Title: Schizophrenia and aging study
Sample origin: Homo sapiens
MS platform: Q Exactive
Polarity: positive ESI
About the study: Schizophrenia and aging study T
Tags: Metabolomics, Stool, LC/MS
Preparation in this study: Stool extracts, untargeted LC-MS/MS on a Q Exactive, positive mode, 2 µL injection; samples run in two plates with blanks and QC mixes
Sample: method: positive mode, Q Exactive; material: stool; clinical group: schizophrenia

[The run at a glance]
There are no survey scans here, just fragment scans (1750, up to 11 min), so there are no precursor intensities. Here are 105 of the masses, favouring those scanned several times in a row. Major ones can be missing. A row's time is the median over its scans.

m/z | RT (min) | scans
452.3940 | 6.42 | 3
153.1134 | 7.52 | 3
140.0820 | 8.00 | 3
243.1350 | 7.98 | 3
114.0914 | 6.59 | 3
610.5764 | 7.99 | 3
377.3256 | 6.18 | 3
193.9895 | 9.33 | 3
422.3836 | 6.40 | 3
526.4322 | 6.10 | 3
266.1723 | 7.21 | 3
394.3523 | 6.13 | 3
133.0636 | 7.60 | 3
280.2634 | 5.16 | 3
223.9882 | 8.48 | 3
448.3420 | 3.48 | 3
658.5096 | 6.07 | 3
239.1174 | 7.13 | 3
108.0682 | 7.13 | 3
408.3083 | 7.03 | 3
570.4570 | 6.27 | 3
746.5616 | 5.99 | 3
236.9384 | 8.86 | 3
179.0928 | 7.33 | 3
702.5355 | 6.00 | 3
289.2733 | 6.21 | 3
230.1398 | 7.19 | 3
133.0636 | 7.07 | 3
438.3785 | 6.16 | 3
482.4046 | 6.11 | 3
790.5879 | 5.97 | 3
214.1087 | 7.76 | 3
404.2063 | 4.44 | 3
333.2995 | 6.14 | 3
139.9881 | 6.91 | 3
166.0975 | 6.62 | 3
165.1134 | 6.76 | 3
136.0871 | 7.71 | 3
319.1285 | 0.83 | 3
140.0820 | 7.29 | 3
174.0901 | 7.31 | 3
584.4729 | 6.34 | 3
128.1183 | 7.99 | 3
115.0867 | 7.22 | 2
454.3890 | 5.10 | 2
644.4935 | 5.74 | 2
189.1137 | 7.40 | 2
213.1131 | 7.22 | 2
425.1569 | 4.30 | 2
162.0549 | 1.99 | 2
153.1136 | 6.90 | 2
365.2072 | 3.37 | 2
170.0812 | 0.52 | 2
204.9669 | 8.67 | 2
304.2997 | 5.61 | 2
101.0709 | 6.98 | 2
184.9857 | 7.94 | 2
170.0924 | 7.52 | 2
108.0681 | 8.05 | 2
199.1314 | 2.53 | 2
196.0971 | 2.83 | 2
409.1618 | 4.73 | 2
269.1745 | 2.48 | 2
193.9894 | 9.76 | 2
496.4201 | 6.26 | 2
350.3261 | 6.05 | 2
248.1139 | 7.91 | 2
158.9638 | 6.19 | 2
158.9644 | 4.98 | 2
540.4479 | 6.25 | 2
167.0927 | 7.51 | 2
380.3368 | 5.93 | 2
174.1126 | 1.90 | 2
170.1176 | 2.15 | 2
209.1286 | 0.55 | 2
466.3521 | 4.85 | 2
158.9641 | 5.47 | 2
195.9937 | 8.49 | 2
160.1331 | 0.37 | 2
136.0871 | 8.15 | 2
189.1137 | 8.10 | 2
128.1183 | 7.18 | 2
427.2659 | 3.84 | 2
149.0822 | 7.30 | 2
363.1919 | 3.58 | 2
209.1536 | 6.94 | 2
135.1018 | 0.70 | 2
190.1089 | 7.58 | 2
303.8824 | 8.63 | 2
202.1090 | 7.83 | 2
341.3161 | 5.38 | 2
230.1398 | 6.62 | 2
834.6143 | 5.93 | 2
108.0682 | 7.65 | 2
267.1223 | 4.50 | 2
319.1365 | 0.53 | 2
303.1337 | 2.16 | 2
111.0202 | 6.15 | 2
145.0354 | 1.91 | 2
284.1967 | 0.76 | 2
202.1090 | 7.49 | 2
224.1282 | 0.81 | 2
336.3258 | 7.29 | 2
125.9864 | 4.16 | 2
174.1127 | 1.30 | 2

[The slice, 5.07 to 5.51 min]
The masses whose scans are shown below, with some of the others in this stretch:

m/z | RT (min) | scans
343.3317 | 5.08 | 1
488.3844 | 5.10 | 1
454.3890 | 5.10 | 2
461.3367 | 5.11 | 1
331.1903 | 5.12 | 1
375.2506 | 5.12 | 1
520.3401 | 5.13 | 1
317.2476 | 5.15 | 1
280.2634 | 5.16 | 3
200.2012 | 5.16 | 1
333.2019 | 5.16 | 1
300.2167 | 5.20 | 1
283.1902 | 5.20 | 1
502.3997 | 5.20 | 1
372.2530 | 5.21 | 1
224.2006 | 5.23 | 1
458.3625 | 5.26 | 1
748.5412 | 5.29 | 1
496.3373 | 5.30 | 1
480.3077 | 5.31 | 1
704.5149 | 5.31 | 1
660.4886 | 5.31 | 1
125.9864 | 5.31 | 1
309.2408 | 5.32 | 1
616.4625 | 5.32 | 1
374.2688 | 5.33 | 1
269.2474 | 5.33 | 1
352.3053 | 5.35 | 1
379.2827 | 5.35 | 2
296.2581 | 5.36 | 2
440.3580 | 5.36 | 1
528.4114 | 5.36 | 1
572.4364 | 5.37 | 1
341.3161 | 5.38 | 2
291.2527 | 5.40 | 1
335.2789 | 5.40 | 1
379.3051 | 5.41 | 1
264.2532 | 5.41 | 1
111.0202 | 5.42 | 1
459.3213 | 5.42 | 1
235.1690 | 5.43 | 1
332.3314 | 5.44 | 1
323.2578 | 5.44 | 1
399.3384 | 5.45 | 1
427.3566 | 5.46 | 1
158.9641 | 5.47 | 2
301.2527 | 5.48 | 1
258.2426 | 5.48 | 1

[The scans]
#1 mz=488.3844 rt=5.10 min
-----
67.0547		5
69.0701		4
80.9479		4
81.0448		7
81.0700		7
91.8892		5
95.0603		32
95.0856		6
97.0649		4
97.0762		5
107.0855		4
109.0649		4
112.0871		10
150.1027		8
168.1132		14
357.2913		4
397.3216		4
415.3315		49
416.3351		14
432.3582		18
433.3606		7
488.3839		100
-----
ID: Best ion formula, uncertain: C29H50N3O3+.
Peak assignments: m/z 488.3839 C29H50N3O3+ (precursor); m/z 432.3582 C26H46N3O2+ (C3H4O lost); m/z 415.3315 C26H43N2O2+ (C3H7NO lost); m/z 397.3216 C26H41N2O+ (C3H9NO2 lost); m/z 357.2913 C23H37N2O+; m/z 168.1132 C8H14N3O+; m/z 150.1027 C8H12N3+; m/z 112.0871 C5H10N3+; m/z 109.0649 C7H9O+; m/z 107.0855 C8H11+; m/z 97.0762 C5H9N2+; m/z 95.0856 C7H11+; m/z 95.0603 C5H7N2+; m/z 81.0700 C6H9+; m/z 81.0448 C4H5N2+; m/z 69.0701 C5H9+; m/z 67.0547 C5H7+

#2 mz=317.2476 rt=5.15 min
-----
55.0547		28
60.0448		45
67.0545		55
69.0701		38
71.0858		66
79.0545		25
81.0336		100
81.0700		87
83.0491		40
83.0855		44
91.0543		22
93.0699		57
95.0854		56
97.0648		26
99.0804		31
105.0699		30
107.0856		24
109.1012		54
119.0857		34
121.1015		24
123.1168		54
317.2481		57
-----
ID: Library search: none. No formula scored well. Low-mass fragments fit 123.1168 C9H15+, 121.1015 C9H13+, 119.0857 C9H11+, 109.1012 C8H13+, 107.0856 C8H11+, 105.0699 C8H9+, 99.0804 C6H11O+, 97.0648 C6H9O+, 95.0854 C7H11+, 93.0699 C7H9+, 91.0543 C7H7+, 83.0855 C6H11+, 83.0491 C5H7O+, 81.0700 C6H9+, 81.0336 C5H5O+, 79.0545 C6H7+, 71.0858 C5H11+, 69.0701 C5H9+, 67.0545 C5H7+, 60.0448 C2H6NO+, 55.0547 C4H7+.

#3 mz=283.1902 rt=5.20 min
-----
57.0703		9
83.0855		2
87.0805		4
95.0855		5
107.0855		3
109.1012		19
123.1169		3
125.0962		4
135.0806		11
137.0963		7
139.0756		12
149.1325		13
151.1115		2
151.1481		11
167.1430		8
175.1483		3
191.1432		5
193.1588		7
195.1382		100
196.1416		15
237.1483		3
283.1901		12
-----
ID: C16H27O4+; most likely C16H26O4 as [M+H]+. No structure assigned.
Peak assignments: m/z 283.1901 C16H27O4+ (precursor); m/z 195.1382 C12H19O2+ (C4H8O2 lost); m/z 193.1588 C13H21O+ (C3H6O3 lost); m/z 191.1432 C13H19O+ (C3H8O3 lost); m/z 167.1430 C11H19O+; m/z 151.1481 C11H19+; m/z 149.1325 C11H17+; m/z 139.0756 C8H11O2+; m/z 137.0963 C9H13O+; m/z 135.0806 C9H11O+; m/z 125.0962 C8H13O+; m/z 109.1012 C8H13+; m/z 95.0855 C7H11+; m/z 87.0805 C5H11O+; m/z 57.0703 C4H9+

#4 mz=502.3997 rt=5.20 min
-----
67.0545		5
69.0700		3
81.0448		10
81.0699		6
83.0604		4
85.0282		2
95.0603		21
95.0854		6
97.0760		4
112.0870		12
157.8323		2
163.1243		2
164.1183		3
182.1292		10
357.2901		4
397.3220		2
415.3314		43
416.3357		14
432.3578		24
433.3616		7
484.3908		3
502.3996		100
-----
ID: Ion formula C30H52N3O3+; adduct and structure open.
Peak assignments: m/z 502.3996 C30H52N3O3+ (precursor); m/z 484.3908 C30H50N3O2+ (H2O lost); m/z 432.3578 C26H46N3O2+ (C4H6O lost); m/z 415.3314 C26H43N2O2+ (C4H9NO lost); m/z 397.3220 C26H41N2O+; m/z 357.2901 C23H37N2O+; m/z 182.1292 C9H16N3O+; m/z 164.1183 C9H14N3+; m/z 112.0870 C5H10N3+; m/z 97.0760 C5H9N2+; m/z 95.0854 C7H11+; m/z 95.0603 C5H7N2+; m/z 85.0282 C4H5O2+; m/z 83.0604 C4H7N2+; m/z 81.0699 C6H9+; m/z 81.0448 C4H5N2+; m/z 69.0700 C5H9+; m/z 67.0545 C5H7+

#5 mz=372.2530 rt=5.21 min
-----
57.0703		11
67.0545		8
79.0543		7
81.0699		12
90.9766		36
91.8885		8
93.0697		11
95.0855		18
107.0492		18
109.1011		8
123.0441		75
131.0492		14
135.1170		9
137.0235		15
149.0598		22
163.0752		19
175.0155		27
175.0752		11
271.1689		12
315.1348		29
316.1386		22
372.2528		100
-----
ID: Ion formula C23H34NO3+; adduct and structure open.
Peak assignments: m/z 372.2528 C23H34NO3+ (precursor); m/z 271.1689 C18H23O2+; m/z 175.0752 C11H11O2+; m/z 163.0752 C10H11O2+; m/z 149.0598 C9H9O2+; m/z 137.0235 C7H5O3+; m/z 135.1170 C10H15+; m/z 131.0492 C9H7O+; m/z 123.0441 C7H7O2+; m/z 109.1011 C8H13+; m/z 107.0492 C7H7O+; m/z 95.0855 C7H11+; m/z 93.0697 C7H9+; m/z 81.0699 C6H9+; m/z 79.0543 C6H7+; m/z 67.0545 C5H7+; m/z 57.0703 C4H9+

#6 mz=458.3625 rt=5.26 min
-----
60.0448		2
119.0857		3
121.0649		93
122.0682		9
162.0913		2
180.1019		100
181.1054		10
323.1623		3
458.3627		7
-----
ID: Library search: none. Formula candidates: C29H48NO3+, score 0.89. The first would be C29H47NO3 as [M+H]+. If C29H48NO3+: assigned ions: 180.1019 C10H14NO2+, 121.0649 C8H9O+.

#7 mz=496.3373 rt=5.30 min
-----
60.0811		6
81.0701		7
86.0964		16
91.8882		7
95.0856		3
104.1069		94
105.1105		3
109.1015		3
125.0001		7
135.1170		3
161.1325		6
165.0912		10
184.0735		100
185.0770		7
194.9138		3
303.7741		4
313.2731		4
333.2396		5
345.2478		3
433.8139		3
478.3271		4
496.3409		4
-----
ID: Ion formula C24H51NO7P+; adduct and structure open. Likely class: Glycerophospholipids.
Peak assignments: m/z 496.3409 C24H51NO7P+ (precursor); m/z 313.2731 C19H37O3+; m/z 184.0735 C5H15NO4P+; m/z 165.0912 C10H13O2+; m/z 161.1325 C12H17+; m/z 125.0001 C2H6O4P+; m/z 104.1069 C5H14NO+; m/z 86.0964 C5H12N+; m/z 81.0701 C6H9+; m/z 60.0811 C3H10N+

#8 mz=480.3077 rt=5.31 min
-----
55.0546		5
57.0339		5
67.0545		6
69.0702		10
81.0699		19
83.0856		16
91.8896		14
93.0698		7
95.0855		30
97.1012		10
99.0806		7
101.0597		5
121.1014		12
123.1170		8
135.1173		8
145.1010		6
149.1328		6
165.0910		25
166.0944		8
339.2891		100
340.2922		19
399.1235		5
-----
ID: Lipid: LPE 18:1 (C23H46NO7P, [M+H]+).
Peak assignments: m/z 339.2891 C21H39O3+; m/z 165.0910 C10H13O2+; m/z 149.1328 C11H17+; m/z 145.1010 C11H13+; m/z 135.1173 C10H15+; m/z 123.1170 C9H15+; m/z 121.1014 C9H13+; m/z 101.0597 C5H9O2+; m/z 99.0806 C6H11O+; m/z 97.1012 C7H13+; m/z 95.0855 C7H11+; m/z 93.0698 C7H9+; m/z 83.0856 C6H11+; m/z 81.0699 C6H9+; m/z 69.0702 C5H9+; m/z 67.0545 C5H7+; m/z 57.0339 C3H5O+; m/z 55.0546 C4H7+

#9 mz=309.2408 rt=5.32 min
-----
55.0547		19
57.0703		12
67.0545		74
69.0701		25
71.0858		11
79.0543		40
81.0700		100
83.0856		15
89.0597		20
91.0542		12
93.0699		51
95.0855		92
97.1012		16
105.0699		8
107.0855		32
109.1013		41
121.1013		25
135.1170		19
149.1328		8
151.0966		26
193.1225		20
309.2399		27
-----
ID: Ion formula C19H33O3+; adduct and structure open.
Candidates for C19H34O4 [M+H-H2O]+, with the chance of each: Avocadyne Acetate, C#CCCCCCCCCCCCC(O)CC(O)COC(C)=O: 0.11; other: 0.89
Peak assignments: m/z 309.2399 C19H33O3+ (precursor); m/z 193.1225 C12H17O2+; m/z 149.1328 C11H17+; m/z 135.1170 C10H15+; m/z 121.1013 C9H13+; m/z 109.1013 C8H13+; m/z 107.0855 C8H11+; m/z 105.0699 C8H9+; m/z 97.1012 C7H13+; m/z 95.0855 C7H11+; m/z 93.0699 C7H9+; m/z 91.0542 C7H7+; m/z 83.0856 C6H11+; m/z 81.0700 C6H9+; m/z 79.0543 C6H7+; m/z 71.0858 C5H11+; m/z 69.0701 C5H9+; m/z 67.0545 C5H7+; m/z 57.0703 C4H9+; m/z 55.0547 C4H7+

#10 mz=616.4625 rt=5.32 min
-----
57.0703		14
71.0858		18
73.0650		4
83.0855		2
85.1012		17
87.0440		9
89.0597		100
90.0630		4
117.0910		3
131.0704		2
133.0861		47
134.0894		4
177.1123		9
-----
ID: C30H66NO11+; most likely C30H62O11 as [M+NH4]+. No structure assigned. Likely class: Organooxygen compounds.
Candidates for C30H62O11 [M+NH4]+, with the chance of each: CCCCCCCCCCOCCOCCOCCOCCOCCOCCOCCOCCOCCOCCO: 0.46; other: 0.54
Peak assignments: m/z 177.1123 C8H17O4+; m/z 133.0861 C6H13O3+; m/z 89.0597 C4H9O2+; m/z 87.0440 C4H7O2+; m/z 85.1012 C6H13+; m/z 71.0858 C5H11+; m/z 57.0703 C4H9+

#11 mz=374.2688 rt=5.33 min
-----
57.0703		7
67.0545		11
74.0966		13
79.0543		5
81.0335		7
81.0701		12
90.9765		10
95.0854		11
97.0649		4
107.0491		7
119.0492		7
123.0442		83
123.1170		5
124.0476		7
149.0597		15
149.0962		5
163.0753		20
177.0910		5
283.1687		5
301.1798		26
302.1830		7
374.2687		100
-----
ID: C23H36NO3+; most likely C23H35NO3 as [M+H]+. No structure assigned. Likely class: Phenols.
Candidates for C23H35NO3 [M+H]+, with the chance of each: CC(C)CNC(=O)C=CC=CCCCCCCCCc1ccc(O)c(O)c1 (in silico): 0.20; other: 0.80
Peak assignments: m/z 374.2687 C23H36NO3+ (precursor); m/z 301.1798 C19H25O3+ (C4H11N lost); m/z 177.0910 C11H13O2+; m/z 163.0753 C10H11O2+; m/z 149.0962 C10H13O+; m/z 149.0597 C9H9O2+; m/z 123.1170 C9H15+; m/z 123.0442 C7H7O2+; m/z 119.0492 C8H7O+; m/z 107.0491 C7H7O+; m/z 97.0649 C6H9O+; m/z 95.0854 C7H11+; m/z 81.0701 C6H9+; m/z 81.0335 C5H5O+; m/z 79.0543 C6H7+; m/z 74.0966 C4H12N+; m/z 67.0545 C5H7+; m/z 57.0703 C4H9+

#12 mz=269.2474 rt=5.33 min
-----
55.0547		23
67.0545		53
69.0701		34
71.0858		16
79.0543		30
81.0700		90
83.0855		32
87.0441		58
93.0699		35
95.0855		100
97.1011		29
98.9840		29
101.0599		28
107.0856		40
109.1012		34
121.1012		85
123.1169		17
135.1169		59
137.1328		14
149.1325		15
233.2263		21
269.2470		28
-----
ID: Ion formula C17H33O2+; adduct and structure open.
Peak assignments: m/z 269.2470 C17H33O2+ (precursor); m/z 233.2263 C17H29+ (2 H2O lost); m/z 137.1328 C10H17+; m/z 135.1169 C10H15+; m/z 123.1169 C9H15+; m/z 121.1012 C9H13+; m/z 109.1012 C8H13+; m/z 107.0856 C8H11+; m/z 101.0599 C5H9O2+; m/z 97.1011 C7H13+; m/z 95.0855 C7H11+; m/z 93.0699 C7H9+; m/z 87.0441 C4H7O2+; m/z 83.0855 C6H11+; m/z 81.0700 C6H9+; m/z 79.0543 C6H7+; m/z 71.0858 C5H11+; m/z 69.0701 C5H9+; m/z 67.0545 C5H7+; m/z 55.0547 C4H7+

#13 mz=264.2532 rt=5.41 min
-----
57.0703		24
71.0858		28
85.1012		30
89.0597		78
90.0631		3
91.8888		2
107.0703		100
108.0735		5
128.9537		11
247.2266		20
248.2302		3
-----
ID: C14H34NO3+; most likely C14H30O3 as [M+NH4]+. No structure assigned.
Candidates for C14H30O3 [M+NH4]+, with the chance of each: 2-(2-decoxyethoxy)ethanol, CCCCCCCCCCOCCOCCO: 0.24; 2-[2-(8-methylnonoxy)ethoxy]ethanol, CC(C)CCCCCCCOCCOCCO: 0.08; 2-[2-(7-methylnonoxy)ethoxy]ethanol, CCC(C)CCCCCCOCCOCCO: 0.04; other: 0.64
Peak assignments: m/z 247.2266 C14H31O3+ (NH3 lost); m/z 107.0703 C4H11O3+; m/z 85.1012 C6H13+; m/z 71.0858 C5H11+; m/z 57.0703 C4H9+

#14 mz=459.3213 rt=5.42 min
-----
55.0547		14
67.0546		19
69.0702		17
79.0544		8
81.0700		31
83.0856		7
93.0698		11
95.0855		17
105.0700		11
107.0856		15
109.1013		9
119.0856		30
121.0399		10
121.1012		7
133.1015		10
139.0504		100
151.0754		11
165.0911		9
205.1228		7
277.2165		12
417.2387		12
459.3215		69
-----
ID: Best ion formula, uncertain: C27H43N2O4+.
Peak assignments: m/z 459.3215 C27H43N2O4+ (precursor); m/z 277.2165 C18H29O2+; m/z 205.1228 C13H17O2+; m/z 165.0911 C10H13O2+; m/z 151.0754 C9H11O2+; m/z 139.0504 C6H7N2O2+; m/z 133.1015 C10H13+; m/z 121.1012 C9H13+; m/z 121.0399 C6H5N2O+; m/z 119.0856 C9H11+; m/z 109.1013 C8H13+; m/z 107.0856 C8H11+; m/z 105.0700 C8H9+; m/z 95.0855 C7H11+; m/z 93.0698 C7H9+; m/z 83.0856 C6H11+; m/z 81.0700 C6H9+; m/z 79.0544 C6H7+; m/z 69.0702 C5H9+; m/z 67.0546 C5H7+; m/z 55.0547 C4H7+

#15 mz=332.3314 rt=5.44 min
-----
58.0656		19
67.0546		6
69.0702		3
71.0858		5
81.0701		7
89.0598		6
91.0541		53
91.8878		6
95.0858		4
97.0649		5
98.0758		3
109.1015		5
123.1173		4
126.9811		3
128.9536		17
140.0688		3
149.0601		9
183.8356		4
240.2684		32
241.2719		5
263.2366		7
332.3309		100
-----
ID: Ion formula C23H42N+; adduct and structure open. Likely class: Benzene and substituted derivatives.
Peak assignments: m/z 332.3309 C23H42N+ (precursor); m/z 240.2684 C16H34N+ (C7H8 lost); m/z 123.1173 C9H15+; m/z 109.1015 C8H13+; m/z 95.0858 C7H11+; m/z 91.0541 C7H7+; m/z 81.0701 C6H9+; m/z 71.0858 C5H11+; m/z 69.0702 C5H9+; m/z 67.0546 C5H7+; m/z 58.0656 C3H8N+

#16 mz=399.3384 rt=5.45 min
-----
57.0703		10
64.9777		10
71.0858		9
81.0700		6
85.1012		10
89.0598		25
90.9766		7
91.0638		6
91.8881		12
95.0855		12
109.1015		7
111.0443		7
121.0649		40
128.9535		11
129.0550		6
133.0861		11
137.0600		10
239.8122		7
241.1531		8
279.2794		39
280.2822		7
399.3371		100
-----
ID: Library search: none. No formula scored well. Low-mass fragments fit 137.0600 C8H9O2+, 133.0861 C6H13O3+, 129.0550 C6H9O3+, 121.0649 C8H9O+, 111.0443 C6H7O2+, 109.1015 C8H13+, 95.0855 C7H11+, 89.0598 C4H9O2+, 85.1012 C6H13+, 81.0700 C6H9+, 71.0858 C5H11+, 57.0703 C4H9+.

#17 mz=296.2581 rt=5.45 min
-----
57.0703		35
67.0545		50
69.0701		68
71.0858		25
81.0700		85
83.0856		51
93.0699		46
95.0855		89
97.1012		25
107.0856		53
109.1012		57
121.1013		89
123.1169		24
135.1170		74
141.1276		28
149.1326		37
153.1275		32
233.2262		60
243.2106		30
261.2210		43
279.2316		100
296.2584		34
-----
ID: Ion formula C18H34NO2+; adduct and structure open.
Peak assignments: m/z 296.2584 C18H34NO2+ (precursor); m/z 279.2316 C18H31O2+ (NH3 lost); m/z 261.2210 C18H29O+ (H2O + NH3 lost); m/z 243.2106 C18H27+ (2 H2O + NH3 lost); m/z 233.2262 C17H29+ (CH5NO2 lost); m/z 153.1275 C10H17O+; m/z 149.1326 C11H17+; m/z 141.1276 C9H17O+; m/z 135.1170 C10H15+; m/z 123.1169 C9H15+; m/z 121.1013 C9H13+; m/z 109.1012 C8H13+; m/z 107.0856 C8H11+; m/z 97.1012 C7H13+; m/z 95.0855 C7H11+; m/z 93.0699 C7H9+; m/z 83.0856 C6H11+; m/z 81.0700 C6H9+; m/z 71.0858 C5H11+; m/z 69.0701 C5H9+; m/z 67.0545 C5H7+; m/z 57.0703 C4H9+

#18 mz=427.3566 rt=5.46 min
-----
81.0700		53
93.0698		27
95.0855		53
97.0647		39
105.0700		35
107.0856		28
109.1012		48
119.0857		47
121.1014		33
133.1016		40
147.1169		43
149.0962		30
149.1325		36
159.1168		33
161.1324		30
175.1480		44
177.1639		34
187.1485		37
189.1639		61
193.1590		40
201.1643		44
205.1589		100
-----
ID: Ion formula C29H47O2+; adduct and structure open. Likely class: Prenol lipids.
Peak assignments: m/z 205.1589 C14H21O+; m/z 201.1643 C15H21+; m/z 193.1590 C13H21O+; m/z 189.1639 C14H21+; m/z 187.1485 C14H19+; m/z 177.1639 C13H21+; m/z 175.1480 C13H19+; m/z 161.1324 C12H17+; m/z 159.1168 C12H15+; m/z 149.1325 C11H17+; m/z 149.0962 C10H13O+; m/z 147.1169 C11H15+; m/z 133.1016 C10H13+; m/z 121.1014 C9H13+; m/z 119.0857 C9H11+; m/z 109.1012 C8H13+; m/z 107.0856 C8H11+; m/z 105.0700 C8H9+; m/z 97.0647 C6H9O+; m/z 95.0855 C7H11+; m/z 93.0698 C7H9+; m/z 81.0700 C6H9+

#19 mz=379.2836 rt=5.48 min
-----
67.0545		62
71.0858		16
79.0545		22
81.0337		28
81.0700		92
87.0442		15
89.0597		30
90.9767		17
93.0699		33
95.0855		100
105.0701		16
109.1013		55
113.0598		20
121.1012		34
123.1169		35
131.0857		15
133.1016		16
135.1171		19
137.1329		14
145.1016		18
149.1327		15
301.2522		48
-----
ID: C23H39O4+; most likely C23H38O4 as [M+H]+. No structure assigned.
Candidates for C23H38O4 [M+H]+, with the chance of each: Persenone A, CCCCCC=CCC=CCCCCCC=CC(=O)CC(O)COC(C)=O: 0.18; other: 0.82
Peak assignments: m/z 301.2522 C21H33O+ (C2H6O3 lost); m/z 149.1327 C11H17+; m/z 145.1016 C11H13+; m/z 137.1329 C10H17+; m/z 135.1171 C10H15+; m/z 133.1016 C10H13+; m/z 131.0857 C10H11+; m/z 123.1169 C9H15+; m/z 121.1012 C9H13+; m/z 113.0598 C6H9O2+; m/z 109.1013 C8H13+; m/z 105.0701 C8H9+; m/z 95.0855 C7H11+; m/z 93.0699 C7H9+; m/z 87.0442 C4H7O2+; m/z 81.0700 C6H9+; m/z 81.0337 C5H5O+; m/z 79.0545 C6H7+; m/z 71.0858 C5H11+; m/z 67.0545 C5H7+

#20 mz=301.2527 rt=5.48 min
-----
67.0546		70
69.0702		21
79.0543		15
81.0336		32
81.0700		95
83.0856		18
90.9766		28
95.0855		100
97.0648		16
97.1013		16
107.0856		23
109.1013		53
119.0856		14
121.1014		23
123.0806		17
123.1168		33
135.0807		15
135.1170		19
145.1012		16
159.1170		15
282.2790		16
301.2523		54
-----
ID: Ion formula C21H33O+; adduct and structure open.
Peak assignments: m/z 301.2523 C21H33O+ (precursor); m/z 159.1170 C12H15+; m/z 145.1012 C11H13+; m/z 135.1170 C10H15+; m/z 135.0807 C9H11O+; m/z 123.1168 C9H15+; m/z 123.0806 C8H11O+; m/z 121.1014 C9H13+; m/z 119.0856 C9H11+; m/z 109.1013 C8H13+; m/z 107.0856 C8H11+; m/z 97.1013 C7H13+; m/z 97.0648 C6H9O+; m/z 95.0855 C7H11+; m/z 83.0856 C6H11+; m/z 81.0700 C6H9+; m/z 81.0336 C5H5O+; m/z 79.0543 C6H7+; m/z 69.0702 C5H9+; m/z 67.0546 C5H7+

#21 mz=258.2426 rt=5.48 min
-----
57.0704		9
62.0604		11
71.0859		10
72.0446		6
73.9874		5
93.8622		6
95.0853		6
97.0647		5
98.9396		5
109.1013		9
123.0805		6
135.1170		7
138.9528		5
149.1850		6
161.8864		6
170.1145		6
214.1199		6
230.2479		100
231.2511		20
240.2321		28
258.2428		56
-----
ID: C15H32NO2+; most likely C15H31NO2 as [M+H]+. No structure assigned.
Candidates for C15H31NO2 [M+H]+, with the chance of each: CCCCCCCCCCCCN(C=O)CCO (in silico): 0.20; other: 0.80
Peak assignments: m/z 258.2428 C15H32NO2+ (precursor); m/z 240.2321 C15H30NO+ (H2O lost); m/z 230.2479 C14H32NO+ (CO lost); m/z 135.1170 C10H15+; m/z 123.0805 C8H11O+; m/z 109.1013 C8H13+; m/z 97.0647 C6H9O+; m/z 95.0853 C7H11+; m/z 72.0446 C3H6NO+; m/z 71.0859 C5H11+; m/z 62.0604 C2H8NO+; m/z 57.0704 C4H9+

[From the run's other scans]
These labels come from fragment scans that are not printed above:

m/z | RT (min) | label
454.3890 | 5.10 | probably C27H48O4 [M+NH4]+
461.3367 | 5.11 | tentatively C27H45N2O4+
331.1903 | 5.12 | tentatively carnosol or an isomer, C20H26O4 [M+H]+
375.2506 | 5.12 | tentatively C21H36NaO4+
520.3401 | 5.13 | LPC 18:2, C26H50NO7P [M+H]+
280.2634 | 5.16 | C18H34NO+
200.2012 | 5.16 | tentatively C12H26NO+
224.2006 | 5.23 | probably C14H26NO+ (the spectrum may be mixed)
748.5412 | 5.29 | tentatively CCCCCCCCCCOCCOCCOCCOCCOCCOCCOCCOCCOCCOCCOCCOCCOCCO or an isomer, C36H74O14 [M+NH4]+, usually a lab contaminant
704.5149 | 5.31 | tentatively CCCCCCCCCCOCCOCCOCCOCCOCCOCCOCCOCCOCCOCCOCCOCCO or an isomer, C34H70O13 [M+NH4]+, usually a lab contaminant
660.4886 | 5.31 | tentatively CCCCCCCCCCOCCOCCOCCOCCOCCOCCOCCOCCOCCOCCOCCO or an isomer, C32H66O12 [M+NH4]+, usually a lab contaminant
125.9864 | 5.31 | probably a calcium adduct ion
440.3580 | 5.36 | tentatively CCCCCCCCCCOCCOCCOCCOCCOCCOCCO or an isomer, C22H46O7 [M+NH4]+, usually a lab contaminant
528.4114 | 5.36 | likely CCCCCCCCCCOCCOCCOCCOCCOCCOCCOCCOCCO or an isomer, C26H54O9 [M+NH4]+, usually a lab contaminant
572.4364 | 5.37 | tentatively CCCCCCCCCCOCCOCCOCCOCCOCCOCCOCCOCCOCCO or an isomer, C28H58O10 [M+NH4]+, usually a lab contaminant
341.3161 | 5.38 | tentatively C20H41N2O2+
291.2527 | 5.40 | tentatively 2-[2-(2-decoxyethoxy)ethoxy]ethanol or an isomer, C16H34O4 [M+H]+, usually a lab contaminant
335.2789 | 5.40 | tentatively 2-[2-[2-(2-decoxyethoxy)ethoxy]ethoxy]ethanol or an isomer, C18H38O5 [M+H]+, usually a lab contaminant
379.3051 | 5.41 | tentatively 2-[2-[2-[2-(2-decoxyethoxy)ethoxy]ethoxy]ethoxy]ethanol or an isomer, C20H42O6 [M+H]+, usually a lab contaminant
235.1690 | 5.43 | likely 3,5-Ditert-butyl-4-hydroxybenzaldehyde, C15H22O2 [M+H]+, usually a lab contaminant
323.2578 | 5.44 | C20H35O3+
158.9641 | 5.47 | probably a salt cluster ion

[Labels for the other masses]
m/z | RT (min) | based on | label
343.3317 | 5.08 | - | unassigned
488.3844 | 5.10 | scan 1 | tentatively C29H50N3O3+
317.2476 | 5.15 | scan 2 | unassigned
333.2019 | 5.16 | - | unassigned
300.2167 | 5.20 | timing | probably [M+NH4]+ of the molecule that gives 283.1902 (C16H26O4)
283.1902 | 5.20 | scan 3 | probably C16H26O4 [M+H]+
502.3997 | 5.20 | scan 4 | C30H52N3O3+
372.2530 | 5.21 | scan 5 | C23H34NO3+
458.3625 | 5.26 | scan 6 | unassigned
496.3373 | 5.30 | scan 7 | C24H51NO7P+
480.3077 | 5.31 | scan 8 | LPE 18:1, C23H46NO7P [M+H]+
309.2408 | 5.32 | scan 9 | C19H33O3+
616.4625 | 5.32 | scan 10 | probably C30H62O11 [M+NH4]+, in a PEG-type series, so probably a contaminant
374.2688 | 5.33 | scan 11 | probably C23H35NO3 [M+H]+
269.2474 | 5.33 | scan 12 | C17H33O2+
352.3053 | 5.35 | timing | probably [M+NH4]+ of the molecule that gives 335.2789 (C18H38O5), usually a lab contaminant
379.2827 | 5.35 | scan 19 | probably C23H38O4 [M+H]+
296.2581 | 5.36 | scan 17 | C18H34NO2+
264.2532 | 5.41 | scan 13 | probably C14H30O3 [M+NH4]+, in a PEG-type series, so probably a contaminant
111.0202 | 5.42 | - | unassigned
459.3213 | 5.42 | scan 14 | tentatively C27H43N2O4+
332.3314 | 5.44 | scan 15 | C23H42N+
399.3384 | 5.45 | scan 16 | unassigned
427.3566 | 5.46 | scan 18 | C29H47O2+
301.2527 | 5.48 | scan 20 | C21H33O+
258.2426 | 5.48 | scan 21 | probably C15H31NO2 [M+H]+

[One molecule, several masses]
- At 5.20 min, 2 masses probably come from one molecule, C16H26O4: 283.1902 [M+H]+ and 300.2167 [M+NH4]+.
- At 5.40 min, 2 masses probably come from one molecule, tentatively 2-[2-[2-(2-decoxyethoxy)ethoxy]ethoxy]ethanol or an isomer (C18H38O5), usually a lab contaminant: 335.2789 [M+H]+ and 352.3053 [M+NH4]+.